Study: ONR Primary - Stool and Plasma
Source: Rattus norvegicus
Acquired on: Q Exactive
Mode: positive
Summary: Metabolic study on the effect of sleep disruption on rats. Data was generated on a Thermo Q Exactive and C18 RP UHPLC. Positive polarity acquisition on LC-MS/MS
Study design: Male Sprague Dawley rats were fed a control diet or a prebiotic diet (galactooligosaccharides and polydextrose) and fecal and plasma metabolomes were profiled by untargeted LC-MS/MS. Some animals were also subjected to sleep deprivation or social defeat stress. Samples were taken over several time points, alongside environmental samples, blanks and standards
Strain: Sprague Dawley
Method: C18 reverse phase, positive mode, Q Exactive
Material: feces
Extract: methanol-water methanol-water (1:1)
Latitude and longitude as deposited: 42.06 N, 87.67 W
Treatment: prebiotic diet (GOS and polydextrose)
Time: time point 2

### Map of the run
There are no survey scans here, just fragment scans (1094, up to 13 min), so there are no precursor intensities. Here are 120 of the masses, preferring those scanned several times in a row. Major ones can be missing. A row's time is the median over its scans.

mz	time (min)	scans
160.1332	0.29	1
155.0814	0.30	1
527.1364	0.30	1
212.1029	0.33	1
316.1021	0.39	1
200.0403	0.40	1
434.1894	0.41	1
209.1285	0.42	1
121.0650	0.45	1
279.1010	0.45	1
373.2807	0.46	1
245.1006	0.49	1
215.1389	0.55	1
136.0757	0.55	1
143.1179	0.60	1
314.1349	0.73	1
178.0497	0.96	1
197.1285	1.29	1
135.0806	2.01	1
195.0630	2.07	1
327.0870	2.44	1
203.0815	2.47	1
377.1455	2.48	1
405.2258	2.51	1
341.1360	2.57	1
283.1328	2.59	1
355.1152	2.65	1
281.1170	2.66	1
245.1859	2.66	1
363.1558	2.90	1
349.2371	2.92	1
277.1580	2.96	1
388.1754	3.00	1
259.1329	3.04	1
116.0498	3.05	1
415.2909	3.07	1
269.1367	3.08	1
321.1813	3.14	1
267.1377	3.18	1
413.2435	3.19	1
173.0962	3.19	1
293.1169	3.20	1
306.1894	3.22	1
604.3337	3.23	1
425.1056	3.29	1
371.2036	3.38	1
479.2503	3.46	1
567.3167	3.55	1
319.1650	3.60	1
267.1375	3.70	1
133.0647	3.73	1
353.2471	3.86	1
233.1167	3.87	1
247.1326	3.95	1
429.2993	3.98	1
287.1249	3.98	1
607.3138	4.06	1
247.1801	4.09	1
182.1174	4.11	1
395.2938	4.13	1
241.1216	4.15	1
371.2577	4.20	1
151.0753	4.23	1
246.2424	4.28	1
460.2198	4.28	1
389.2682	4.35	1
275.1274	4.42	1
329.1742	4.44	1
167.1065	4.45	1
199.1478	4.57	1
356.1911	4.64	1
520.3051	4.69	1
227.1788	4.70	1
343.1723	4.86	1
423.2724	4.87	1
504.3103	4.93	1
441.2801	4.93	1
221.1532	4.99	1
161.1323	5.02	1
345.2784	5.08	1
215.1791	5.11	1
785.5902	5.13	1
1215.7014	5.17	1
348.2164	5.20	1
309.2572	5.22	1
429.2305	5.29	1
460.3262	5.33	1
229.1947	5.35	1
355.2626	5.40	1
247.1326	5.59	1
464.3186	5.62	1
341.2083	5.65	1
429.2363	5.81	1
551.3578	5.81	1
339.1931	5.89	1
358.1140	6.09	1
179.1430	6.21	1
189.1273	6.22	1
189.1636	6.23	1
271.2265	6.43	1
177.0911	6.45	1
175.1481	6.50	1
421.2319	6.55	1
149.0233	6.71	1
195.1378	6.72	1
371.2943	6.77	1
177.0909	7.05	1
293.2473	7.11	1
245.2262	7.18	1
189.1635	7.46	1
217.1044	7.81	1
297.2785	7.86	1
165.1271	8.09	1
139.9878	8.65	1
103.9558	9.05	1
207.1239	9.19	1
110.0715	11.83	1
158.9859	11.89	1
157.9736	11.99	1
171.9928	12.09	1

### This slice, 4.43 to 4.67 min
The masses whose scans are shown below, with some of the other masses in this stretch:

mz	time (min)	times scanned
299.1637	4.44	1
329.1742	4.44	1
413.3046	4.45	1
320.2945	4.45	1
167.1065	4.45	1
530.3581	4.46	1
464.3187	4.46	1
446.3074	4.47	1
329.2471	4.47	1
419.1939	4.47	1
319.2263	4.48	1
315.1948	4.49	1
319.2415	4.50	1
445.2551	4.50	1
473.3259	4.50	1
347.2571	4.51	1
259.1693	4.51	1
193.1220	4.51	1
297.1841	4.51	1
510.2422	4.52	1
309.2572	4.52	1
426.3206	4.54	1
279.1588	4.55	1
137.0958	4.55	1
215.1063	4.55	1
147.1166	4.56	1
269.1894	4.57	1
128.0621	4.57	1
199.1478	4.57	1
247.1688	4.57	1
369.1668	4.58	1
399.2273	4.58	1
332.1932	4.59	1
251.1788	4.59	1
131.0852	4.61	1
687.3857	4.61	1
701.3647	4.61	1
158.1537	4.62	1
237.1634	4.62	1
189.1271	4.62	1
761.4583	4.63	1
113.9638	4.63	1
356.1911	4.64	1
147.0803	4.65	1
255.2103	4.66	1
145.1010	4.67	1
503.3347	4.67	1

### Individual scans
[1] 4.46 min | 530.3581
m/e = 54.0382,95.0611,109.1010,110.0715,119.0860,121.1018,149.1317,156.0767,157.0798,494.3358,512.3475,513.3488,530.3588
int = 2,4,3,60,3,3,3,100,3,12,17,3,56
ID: Level 2: His-CDCA | C30H47N3O5 | [M+H]+ | CC(CCC(=O)NC(Cc1c[nH]cn1)C(=O)O)C1CCC2C3C(O)CC4CC(O)CCC4(C)C3CCC12C Ambiguous: His-HDCA (CC(CCC(=O)NC(Cc1c[nH]cn1)C(=O)O)C1CCC2C3CC(O)C4CC(O)CCC4(C)C3CCC12C) fits too.
Annotated peaks: 95.0611 C5H7N2+; 110.0715 C5H8N3+; 156.0767 C6H10N3O2+; 512.3475 C30H46N3O4+ loss of H2O; 530.3588 precursor

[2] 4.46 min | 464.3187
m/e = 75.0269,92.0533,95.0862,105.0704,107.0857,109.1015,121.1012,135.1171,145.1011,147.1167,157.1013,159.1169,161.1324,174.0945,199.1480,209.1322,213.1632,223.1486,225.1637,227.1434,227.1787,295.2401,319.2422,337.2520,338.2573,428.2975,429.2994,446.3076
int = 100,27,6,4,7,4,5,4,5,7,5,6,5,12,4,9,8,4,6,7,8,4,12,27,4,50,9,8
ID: Tentatively CSCCNC(=O)CCC(C)C1CCC2C3C(O)CC4CC(O)CCC4(C)C3CC(O)C12C (C27H47NO4S, [M+H-H2O]+). Estimated probability 0.57.
Annotated peaks: 75.0269 C3H7S+; 92.0533 C3H10NS+; 95.0862 C7H11+; 105.0704 C8H9+; 107.0857 C8H11+; 109.1015 C8H13+; 121.1012 C9H13+; 135.1171 C10H15+; 145.1011 C11H13+; 147.1167 C11H15+; 157.1013 C12H13+; 159.1169 C12H15+; 161.1324 C12H17+; 174.0945 C8H16NOS+; 199.1480 C15H19+; 209.1322 C16H17+; 213.1632 C16H21+; 225.1637 C17H21+; 227.1434 C16H19O+; 227.1787 C17H23+; 319.2422 C24H31+; 337.2520 C24H33O+; 428.2975 C27H42NOS+ loss of 2 H2O; 446.3076 C27H44NO2S+ loss of H2O
Candidates for C27H47NO4S [M+H-H2O]+, with the chance of each: 57% CSCCNC(=O)CCC(C)C1CCC2C3C(O)CC4CC(O)CCC4(C)C3CC(O)C12C; 9% CSCCNC(=O)CCC(C)C1CCC2C3C(O)C(O)C4CC(O)CCC4(C)C3CCC12C; 34% not listed

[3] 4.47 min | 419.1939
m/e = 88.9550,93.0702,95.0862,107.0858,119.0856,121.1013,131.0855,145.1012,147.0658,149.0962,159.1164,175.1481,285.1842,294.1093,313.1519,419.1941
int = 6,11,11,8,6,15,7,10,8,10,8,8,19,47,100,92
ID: Likely formula C23H28N2O4 ([M+Na]+, ion C23H28N2NaO4+). A better scan would help confirm this. Estimated probability 0.75.
Annotated peaks: 93.0702 C7H9+; 95.0862 C7H11+; 107.0858 C8H11+; 119.0856 C9H11+; 121.1013 C9H13+; 131.0855 C10H11+; 145.1012 C11H13+; 147.0658 C6H11O4+; 149.0962 C10H13O+; 159.1164 C12H15+; 175.1481 C13H19+; 285.1842 C19H25O2+; 294.1093 C16H17NNaO3+; 313.1519 C16H22N2NaO3+; 419.1941 precursor

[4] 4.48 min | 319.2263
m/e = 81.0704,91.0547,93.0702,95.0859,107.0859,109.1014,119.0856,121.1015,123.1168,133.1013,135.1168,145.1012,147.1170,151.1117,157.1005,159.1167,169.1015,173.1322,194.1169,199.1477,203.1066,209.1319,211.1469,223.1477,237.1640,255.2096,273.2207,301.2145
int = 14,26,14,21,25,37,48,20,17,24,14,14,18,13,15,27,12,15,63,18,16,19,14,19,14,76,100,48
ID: Mass differences fit CH2O2 to 273.2207, CH2O2 + H2O to 255.2096. Small ions: 173.1322 C13H17+, 159.1167 C12H15+, 151.1117 C10H15O+, 147.1170 C11H15+, 145.1012 C11H13+, 135.1168 C10H15+, 133.1013 C10H13+, 123.1168 C9H15+, 121.1015 C9H13+, 119.0856 C9H11+, 109.1014 C8H13+, 107.0859 C8H11+, 95.0859 C7H11+, 93.0702 C7H9+, 91.0547 C7H7+, 81.0704 C6H9+. Possible markers: 91.0547 (benzyl or tropylium).

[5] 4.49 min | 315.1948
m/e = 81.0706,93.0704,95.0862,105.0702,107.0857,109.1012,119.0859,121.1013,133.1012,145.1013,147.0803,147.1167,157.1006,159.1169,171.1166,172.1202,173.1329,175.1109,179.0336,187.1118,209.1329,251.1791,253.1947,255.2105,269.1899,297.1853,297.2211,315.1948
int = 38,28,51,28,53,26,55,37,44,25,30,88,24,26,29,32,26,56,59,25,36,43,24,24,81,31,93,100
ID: Composition C20H27O3+; not identified further. Estimated probability 1.00.
Annotated peaks: 81.0706 C6H9+; 93.0704 C7H9+; 95.0862 C7H11+; 105.0702 C8H9+; 107.0857 C8H11+; 109.1012 C8H13+; 119.0859 C9H11+; 121.1013 C9H13+; 133.1012 C10H13+; 145.1013 C11H13+; 147.0803 C10H11O+; 147.1167 C11H15+; 157.1006 C12H13+; 159.1169 C12H15+; 171.1166 C13H15+; 173.1329 C13H17+; 175.1109 C12H15O+; 187.1118 C13H15O+; 209.1329 C16H17+; 251.1791 C19H23+ loss of CH2O2 + H2O; 253.1947 C19H25+ loss of CH2O3; 269.1899 C19H25O+ loss of CH2O2; 297.1853 C20H25O2+ loss of H2O; 315.1948 precursor
Candidates, with the chance of each: 8% CC(C)(O)c1ccc2c(c1)C(O)CC1C(C)(C(=O)O)CCCC21C as [M+H-H2O]+; 5% CC(C)c1ccc2c(c1)C(=O)CC1C(C)(C(=O)O)CCCC21C as [M+H]+; 5% CC(C)c1ccc2c(c1)C(OO)CC1C(C)(C(=O)O)CCCC21C as [M+H-H2O]+; 82% not listed

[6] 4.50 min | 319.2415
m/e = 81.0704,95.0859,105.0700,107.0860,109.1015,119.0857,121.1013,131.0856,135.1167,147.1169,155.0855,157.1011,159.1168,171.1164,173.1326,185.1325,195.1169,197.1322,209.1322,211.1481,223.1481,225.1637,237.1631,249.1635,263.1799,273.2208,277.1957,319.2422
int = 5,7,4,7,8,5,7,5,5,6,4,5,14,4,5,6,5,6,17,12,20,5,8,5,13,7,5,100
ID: Tentative composition C24H31+. A better scan would help confirm this. Estimated probability 0.68.
Annotated peaks: 81.0704 C6H9+; 95.0859 C7H11+; 105.0700 C8H9+; 107.0860 C8H11+; 109.1015 C8H13+; 119.0857 C9H11+; 121.1013 C9H13+; 131.0856 C10H11+; 135.1167 C10H15+; 147.1169 C11H15+; 155.0855 C12H11+; 157.1011 C12H13+; 159.1168 C12H15+; 171.1164 C13H15+; 173.1326 C13H17+; 185.1325 C14H17+; 195.1169 C15H15+; 197.1322 C15H17+; 209.1322 C16H17+; 211.1481 C16H19+; 223.1481 C17H19+ loss of C7H12; 225.1637 C17H21+ loss of C7H10; 237.1631 C18H21+ loss of C6H10; 249.1635 C19H21+ loss of C5H10; 263.1799 C20H23+ loss of C4H8; 277.1957 C21H25+ loss of C3H6; 319.2422 precursor

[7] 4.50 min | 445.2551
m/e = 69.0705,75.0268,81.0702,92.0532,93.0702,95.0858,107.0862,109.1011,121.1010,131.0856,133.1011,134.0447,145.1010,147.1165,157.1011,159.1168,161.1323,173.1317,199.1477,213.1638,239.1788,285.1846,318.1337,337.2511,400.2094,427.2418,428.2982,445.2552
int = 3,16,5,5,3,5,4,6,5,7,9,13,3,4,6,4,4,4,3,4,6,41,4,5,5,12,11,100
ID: Likely formula C24H38O6 ([M+Na]+, ion C24H38NaO6+). Estimated probability 0.75.
Annotated peaks: 69.0705 C5H9+; 81.0702 C6H9+; 93.0702 C7H9+; 95.0858 C7H11+; 107.0862 C8H11+; 109.1011 C8H13+; 121.1010 C9H13+; 131.0856 C10H11+; 133.1011 C10H13+; 145.1010 C11H13+; 147.1165 C11H15+; 157.1011 C12H13+; 159.1168 C12H15+; 161.1323 C12H17+; 173.1317 C13H17+; 199.1477 C15H19+; 213.1638 C16H21+; 239.1788 C18H23+; 285.1846 C19H25O2+; 337.2511 C22H34NaO+; 445.2552 precursor

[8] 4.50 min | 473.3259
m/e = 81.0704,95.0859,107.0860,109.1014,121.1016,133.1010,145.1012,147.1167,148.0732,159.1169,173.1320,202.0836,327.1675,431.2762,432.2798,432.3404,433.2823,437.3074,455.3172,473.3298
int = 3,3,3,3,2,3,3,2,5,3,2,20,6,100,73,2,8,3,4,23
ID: Tentative composition C27H46NaO5+. Estimated probability 0.54.
Annotated peaks: 431.2762 C24H40NaO5+ loss of C3H6; 473.3298 precursor

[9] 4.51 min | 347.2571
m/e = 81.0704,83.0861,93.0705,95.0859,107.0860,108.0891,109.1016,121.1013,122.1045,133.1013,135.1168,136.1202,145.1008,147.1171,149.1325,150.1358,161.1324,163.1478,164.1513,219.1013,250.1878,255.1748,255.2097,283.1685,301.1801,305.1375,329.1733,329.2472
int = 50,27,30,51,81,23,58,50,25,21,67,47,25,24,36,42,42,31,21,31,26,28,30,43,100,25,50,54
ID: Composition C22H35O3+; not identified further. Estimated probability 1.00.
Annotated peaks: 81.0704 C6H9+; 83.0861 C6H11+; 93.0705 C7H9+; 95.0859 C7H11+; 107.0860 C8H11+; 109.1016 C8H13+; 121.1013 C9H13+; 133.1013 C10H13+; 135.1168 C10H15+; 145.1008 C11H13+; 147.1171 C11H15+; 149.1325 C11H17+; 161.1324 C12H17+; 163.1478 C12H19+; 219.1013 C13H15O3+; 329.2472 C22H33O2+ loss of H2O

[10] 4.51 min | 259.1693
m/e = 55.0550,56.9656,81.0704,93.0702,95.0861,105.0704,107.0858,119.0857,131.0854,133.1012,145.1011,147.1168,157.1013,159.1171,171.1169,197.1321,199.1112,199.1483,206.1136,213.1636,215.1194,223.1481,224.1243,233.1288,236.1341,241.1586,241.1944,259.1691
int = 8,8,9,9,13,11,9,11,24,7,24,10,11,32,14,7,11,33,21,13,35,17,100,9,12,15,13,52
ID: Composition C17H23O2+; not identified further. Estimated probability 0.99.
Annotated peaks: 55.0550 C4H7+; 81.0704 C6H9+; 93.0702 C7H9+; 95.0861 C7H11+; 105.0704 C8H9+; 107.0858 C8H11+; 119.0857 C9H11+; 131.0854 C10H11+; 133.1012 C10H13+; 145.1011 C11H13+; 147.1168 C11H15+; 157.1013 C12H13+; 159.1171 C12H15+; 171.1169 C13H15+ loss of C4H8O2; 197.1321 C15H17+ loss of C2H6O2; 199.1112 C14H15O+ loss of C3H8O; 199.1483 C15H19+ loss of C2H4O2; 213.1636 C16H21+ loss of CH2O2; 223.1481 C17H19+ loss of 2 H2O; 241.1586 C17H21O+ loss of H2O; 259.1691 precursor

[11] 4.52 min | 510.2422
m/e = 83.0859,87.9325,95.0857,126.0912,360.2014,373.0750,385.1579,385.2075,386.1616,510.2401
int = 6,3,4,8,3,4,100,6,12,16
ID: Small ions: 126.0912 C7H12NO+, 83.0859 C6H11+.

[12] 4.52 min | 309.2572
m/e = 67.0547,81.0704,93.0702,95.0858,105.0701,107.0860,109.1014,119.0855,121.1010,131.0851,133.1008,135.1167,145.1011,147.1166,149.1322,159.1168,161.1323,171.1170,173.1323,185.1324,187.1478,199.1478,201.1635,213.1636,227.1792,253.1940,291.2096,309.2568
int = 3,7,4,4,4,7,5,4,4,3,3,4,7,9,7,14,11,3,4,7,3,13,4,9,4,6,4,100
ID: Tentative composition C23H33+. This spectrum alone may not be enough to confirm it. Estimated probability 0.68.
Annotated peaks: 67.0547 C5H7+; 81.0704 C6H9+; 93.0702 C7H9+; 95.0858 C7H11+; 105.0701 C8H9+; 107.0860 C8H11+; 109.1014 C8H13+; 119.0855 C9H11+; 121.1010 C9H13+; 131.0851 C10H11+; 133.1008 C10H13+; 135.1167 C10H15+; 145.1011 C11H13+; 147.1166 C11H15+; 149.1322 C11H17+; 159.1168 C12H15+; 161.1323 C12H17+; 171.1170 C13H15+; 173.1323 C13H17+; 185.1324 C14H17+; 187.1478 C14H19+; 199.1478 C15H19+; 201.1635 C15H21+; 213.1636 C16H21+ loss of C7H12; 227.1792 C17H23+ loss of C6H10; 309.2568 precursor

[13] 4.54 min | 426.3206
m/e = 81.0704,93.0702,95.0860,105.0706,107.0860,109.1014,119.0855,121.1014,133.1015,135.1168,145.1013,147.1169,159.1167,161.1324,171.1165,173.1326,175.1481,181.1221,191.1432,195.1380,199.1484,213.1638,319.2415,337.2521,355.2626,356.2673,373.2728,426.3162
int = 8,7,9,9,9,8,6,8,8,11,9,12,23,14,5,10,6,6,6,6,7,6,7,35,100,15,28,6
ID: [M+NH4]+ of C24H40O5, probably Muricholic acid, CC(CCC(=O)O)C1CCC2C3C(O)C(O)C4CC(O)CCC4(C)C3CCC12C. Estimated probability 0.73. Class: Steroids and steroid derivatives.
Annotated peaks: 81.0704 C6H9+; 93.0702 C7H9+; 95.0860 C7H11+; 105.0706 C8H9+; 107.0860 C8H11+; 109.1014 C8H13+; 119.0855 C9H11+; 121.1014 C9H13+; 133.1015 C10H13+; 135.1168 C10H15+; 145.1013 C11H13+; 147.1169 C11H15+; 159.1167 C12H15+; 161.1324 C12H17+; 171.1165 C13H15+; 173.1326 C13H17+; 175.1481 C13H19+; 181.1221 C11H17O2+; 191.1432 C13H19O+; 195.1380 C12H19O2+; 199.1484 C15H19+; 213.1638 C16H21+; 337.2521 C24H33O+; 355.2626 C24H35O2+; 373.2728 C24H37O3+ loss of 2 H2O + NH3
Candidates for C24H40O5 [M+NH4]+, with the chance of each: 73% Muricholic acid, CC(CCC(=O)O)C1CCC2C3C(O)C(O)C4CC(O)CCC4(C)C3CCC12C; 5% CC(CCC(=O)O)C1CCC2C3C(O)CC4CC(O)CCC4(C)C3C(O)CC12C; 22% not listed

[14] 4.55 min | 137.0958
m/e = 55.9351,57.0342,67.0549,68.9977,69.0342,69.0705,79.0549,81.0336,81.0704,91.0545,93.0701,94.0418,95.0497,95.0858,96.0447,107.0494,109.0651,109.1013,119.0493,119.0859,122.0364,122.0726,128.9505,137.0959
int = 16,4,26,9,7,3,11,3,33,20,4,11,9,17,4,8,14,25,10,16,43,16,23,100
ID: Likely formula C9H12O ([M+H]+, ion C9H13O+). Estimated probability 0.93.
Annotated peaks: 57.0342 C3H5O+ loss of C6H8; 67.0549 C5H7+ loss of C4H6O; 69.0342 C4H5O+ loss of C5H8; 69.0705 C5H9+ loss of C4H4O; 79.0549 C6H7+ loss of C3H6O; 81.0336 C5H5O+ loss of C4H8; 81.0704 C6H9+ loss of C3H4O; 91.0545 C7H7+ loss of C2H6O; 93.0701 C7H9+ loss of C2H4O; 94.0418 C6H6O+•; 95.0497 C6H7O+ loss of C3H6; 95.0858 C7H11+ loss of C2H2O; 107.0494 C7H7O+ loss of C2H6; 109.0651 C7H9O+ loss of C2H4; 109.1013 C8H13+ loss of CO; 119.0859 C9H11+ loss of H2O; 122.0726 C8H10O+•; 137.0959 precursor
Candidates for C9H12O [M+H]+, with the chance of each: 40% Mesitol, Cc1cc(C)c(O)c(C)c1; 20% 2,4,4-trimethylcyclohexa-2,5-dien-1-one, CC1=CC(C)(C)C=CC1=O; 6% 2,3,6-Trimethylphenol, Cc1ccc(C)c(O)c1C; 5% 3,4,5-trimethylphenol, Cc1cc(O)cc(C)c1C; 4% 2,3,5-trimethylphenol, Cc1cc(C)c(C)c(O)c1; 25% not listed

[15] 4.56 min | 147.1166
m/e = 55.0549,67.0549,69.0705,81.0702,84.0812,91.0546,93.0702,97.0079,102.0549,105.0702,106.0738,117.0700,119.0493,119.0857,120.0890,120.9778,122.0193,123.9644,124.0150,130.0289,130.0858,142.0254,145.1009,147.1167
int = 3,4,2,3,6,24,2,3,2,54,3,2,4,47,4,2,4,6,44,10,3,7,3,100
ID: Mass differences fit C2H4 to 119.0857, C3H6 to 105.0702, C4H8 to 91.0546. Small ions: 145.1009 C11H13+, 119.0857 C9H11+, 105.0702 C8H9+, 91.0546 C7H7+, 81.0702 C6H9+, 67.0549 C5H7+, 55.0549 C4H7+. Possible markers: 91.0546 (benzyl or tropylium).

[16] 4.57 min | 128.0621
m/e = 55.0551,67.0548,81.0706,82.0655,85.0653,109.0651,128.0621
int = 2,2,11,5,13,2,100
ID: Small ions: 67.0548 C5H7+.

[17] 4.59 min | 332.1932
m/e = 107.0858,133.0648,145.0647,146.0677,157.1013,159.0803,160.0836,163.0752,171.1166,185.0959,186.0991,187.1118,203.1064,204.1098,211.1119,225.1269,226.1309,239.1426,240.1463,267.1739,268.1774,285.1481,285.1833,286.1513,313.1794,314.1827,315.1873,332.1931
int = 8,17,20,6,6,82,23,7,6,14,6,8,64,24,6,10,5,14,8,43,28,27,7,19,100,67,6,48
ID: [M+H]+ of C20H26O4; a weak lead is 15-Hydroxy-7-oxodehydroabietic acid, CC(C)(O)c1ccc2c(c1)C(=O)CC1C(C)(C(=O)O)CCCC21C or something close to it. The selected precursor is its M+1 isotope peak. Estimated probability 0.65.

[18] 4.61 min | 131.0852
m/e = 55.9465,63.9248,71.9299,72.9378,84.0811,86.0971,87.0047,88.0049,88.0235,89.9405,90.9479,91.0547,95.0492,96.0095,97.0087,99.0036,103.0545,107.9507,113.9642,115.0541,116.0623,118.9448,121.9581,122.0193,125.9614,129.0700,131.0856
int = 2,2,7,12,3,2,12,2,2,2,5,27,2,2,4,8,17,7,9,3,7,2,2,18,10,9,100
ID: Mass differences fit C2H4 to 103.0545. Small ions: 129.0700 C10H9+, 115.0541 C9H7+, 103.0545 C8H7+, 91.0547 C7H7+. Possible markers: 91.0547 (benzyl or tropylium).

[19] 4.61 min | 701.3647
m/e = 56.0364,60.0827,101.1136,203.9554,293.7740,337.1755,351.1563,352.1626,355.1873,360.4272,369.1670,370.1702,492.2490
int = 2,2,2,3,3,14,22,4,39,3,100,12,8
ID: Tentative composition C40H54NaO9+. Estimated probability 0.60.
Annotated peaks: 351.1563 C20H24NaO4+; 355.1873 C20H28NaO4+; 369.1670 C20H26NaO5+

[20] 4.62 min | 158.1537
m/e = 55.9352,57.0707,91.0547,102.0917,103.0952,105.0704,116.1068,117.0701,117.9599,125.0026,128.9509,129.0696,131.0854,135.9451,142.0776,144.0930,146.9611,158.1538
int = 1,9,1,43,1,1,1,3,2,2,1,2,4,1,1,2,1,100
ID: Likely formula C9H19NO ([M+H]+, ion C9H20NO+). A better scan would help confirm this. Estimated probability 0.79.
Annotated peaks: 57.0707 C4H9+; 102.0917 C5H12NO+ loss of C4H8; 158.1538 precursor

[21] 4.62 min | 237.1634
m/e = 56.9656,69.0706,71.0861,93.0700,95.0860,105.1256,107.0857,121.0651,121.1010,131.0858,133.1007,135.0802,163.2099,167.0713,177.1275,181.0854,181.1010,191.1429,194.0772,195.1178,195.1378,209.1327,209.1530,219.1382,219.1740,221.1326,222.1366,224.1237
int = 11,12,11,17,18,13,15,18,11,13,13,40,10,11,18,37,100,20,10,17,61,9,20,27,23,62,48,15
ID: Mass differences fit C3H6 to 195.1178, C4H8 to 181.1010. Small ions: 133.1007 C10H13+, 131.0858 C10H11+, 107.0857 C8H11+, 95.0860 C7H11+, 93.0700 C7H9+, 71.0861 C5H11+, 69.0706 C5H9+.

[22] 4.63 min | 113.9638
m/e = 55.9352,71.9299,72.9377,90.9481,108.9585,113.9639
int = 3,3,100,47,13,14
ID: Likely iron adduct ion: FeC2H4NO+. Estimated probability 0.97.

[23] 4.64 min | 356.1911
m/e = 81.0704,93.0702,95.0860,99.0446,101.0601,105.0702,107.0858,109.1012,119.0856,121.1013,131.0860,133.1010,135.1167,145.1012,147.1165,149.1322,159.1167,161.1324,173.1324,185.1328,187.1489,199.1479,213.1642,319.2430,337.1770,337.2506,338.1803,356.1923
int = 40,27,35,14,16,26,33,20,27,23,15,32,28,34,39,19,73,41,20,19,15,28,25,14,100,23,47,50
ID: Small ions: 149.1322 C11H17+, 147.1165 C11H15+, 145.1012 C11H13+, 135.1167 C10H15+, 133.1010 C10H13+, 131.0860 C10H11+, 121.1013 C9H13+, 119.0856 C9H11+, 109.1012 C8H13+, 107.0858 C8H11+, 105.0702 C8H9+, 101.0601 C5H9O2+, 99.0446 C5H7O2+, 95.0860 C7H11+, 93.0702 C7H9+, 81.0704 C6H9+.

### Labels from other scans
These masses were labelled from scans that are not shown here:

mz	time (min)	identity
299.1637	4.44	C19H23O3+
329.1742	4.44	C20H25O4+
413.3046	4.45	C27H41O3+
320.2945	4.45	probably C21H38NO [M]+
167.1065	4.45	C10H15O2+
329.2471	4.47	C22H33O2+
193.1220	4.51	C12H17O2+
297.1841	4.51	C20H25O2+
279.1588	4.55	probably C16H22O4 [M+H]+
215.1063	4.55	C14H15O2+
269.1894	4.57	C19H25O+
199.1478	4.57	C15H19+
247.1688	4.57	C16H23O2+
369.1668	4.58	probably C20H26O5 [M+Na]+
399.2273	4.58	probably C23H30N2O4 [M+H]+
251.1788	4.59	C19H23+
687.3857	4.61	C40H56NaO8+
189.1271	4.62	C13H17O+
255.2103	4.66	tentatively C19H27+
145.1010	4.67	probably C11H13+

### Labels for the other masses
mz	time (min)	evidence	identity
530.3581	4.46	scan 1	putatively His-CDCA or an isomer, C30H47N3O5 [M+H]+
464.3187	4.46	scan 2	tentatively CSCCNC(=O)CCC(C)C1CCC2C3C(O)CC4CC(O)CCC4(C)C3CC(O)C12C, C27H47NO4S [M+H-H2O]+
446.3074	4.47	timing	probably [M+H-2H2O]+ of the molecule that gives 464.3187 (C27H47NO4S)
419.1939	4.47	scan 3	probably C23H28N2O4 [M+Na]+
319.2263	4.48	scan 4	unlabelled
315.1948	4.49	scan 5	C20H27O3+
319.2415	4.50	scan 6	tentatively C24H31+
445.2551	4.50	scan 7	probably C24H38O6 [M+Na]+
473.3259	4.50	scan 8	tentatively C27H46NaO5+
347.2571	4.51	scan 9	C22H35O3+
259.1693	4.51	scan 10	C17H23O2+
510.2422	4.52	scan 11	unlabelled
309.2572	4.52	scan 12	tentatively C23H33+
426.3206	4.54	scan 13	likely Muricholic acid, C24H40O5 [M+NH4]+
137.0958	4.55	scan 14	probably C9H12O [M+H]+
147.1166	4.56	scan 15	unlabelled
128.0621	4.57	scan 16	unlabelled
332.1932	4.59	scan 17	perhaps an isotope peak of C20H27O4+
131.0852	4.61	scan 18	unlabelled
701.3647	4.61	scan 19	tentatively C40H54NaO9+
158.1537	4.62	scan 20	probably C9H19NO [M+H]+
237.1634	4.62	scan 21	unlabelled
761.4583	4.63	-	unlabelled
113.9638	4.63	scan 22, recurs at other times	probably an iron adduct ion (perhaps background, or a peak's tail)
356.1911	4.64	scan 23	unlabelled
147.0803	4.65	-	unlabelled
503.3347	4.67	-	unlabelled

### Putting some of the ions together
- At 4.46 min, 2 masses probably come from one molecule, tentatively CSCCNC(=O)CCC(C)C1CCC2C3C(O)CC4CC(O)CCC4(C)C3CC(O)C12C (C27H47NO4S): 464.3187 [M+H-H2O]+ and 446.3074 [M+H-2H2O]+.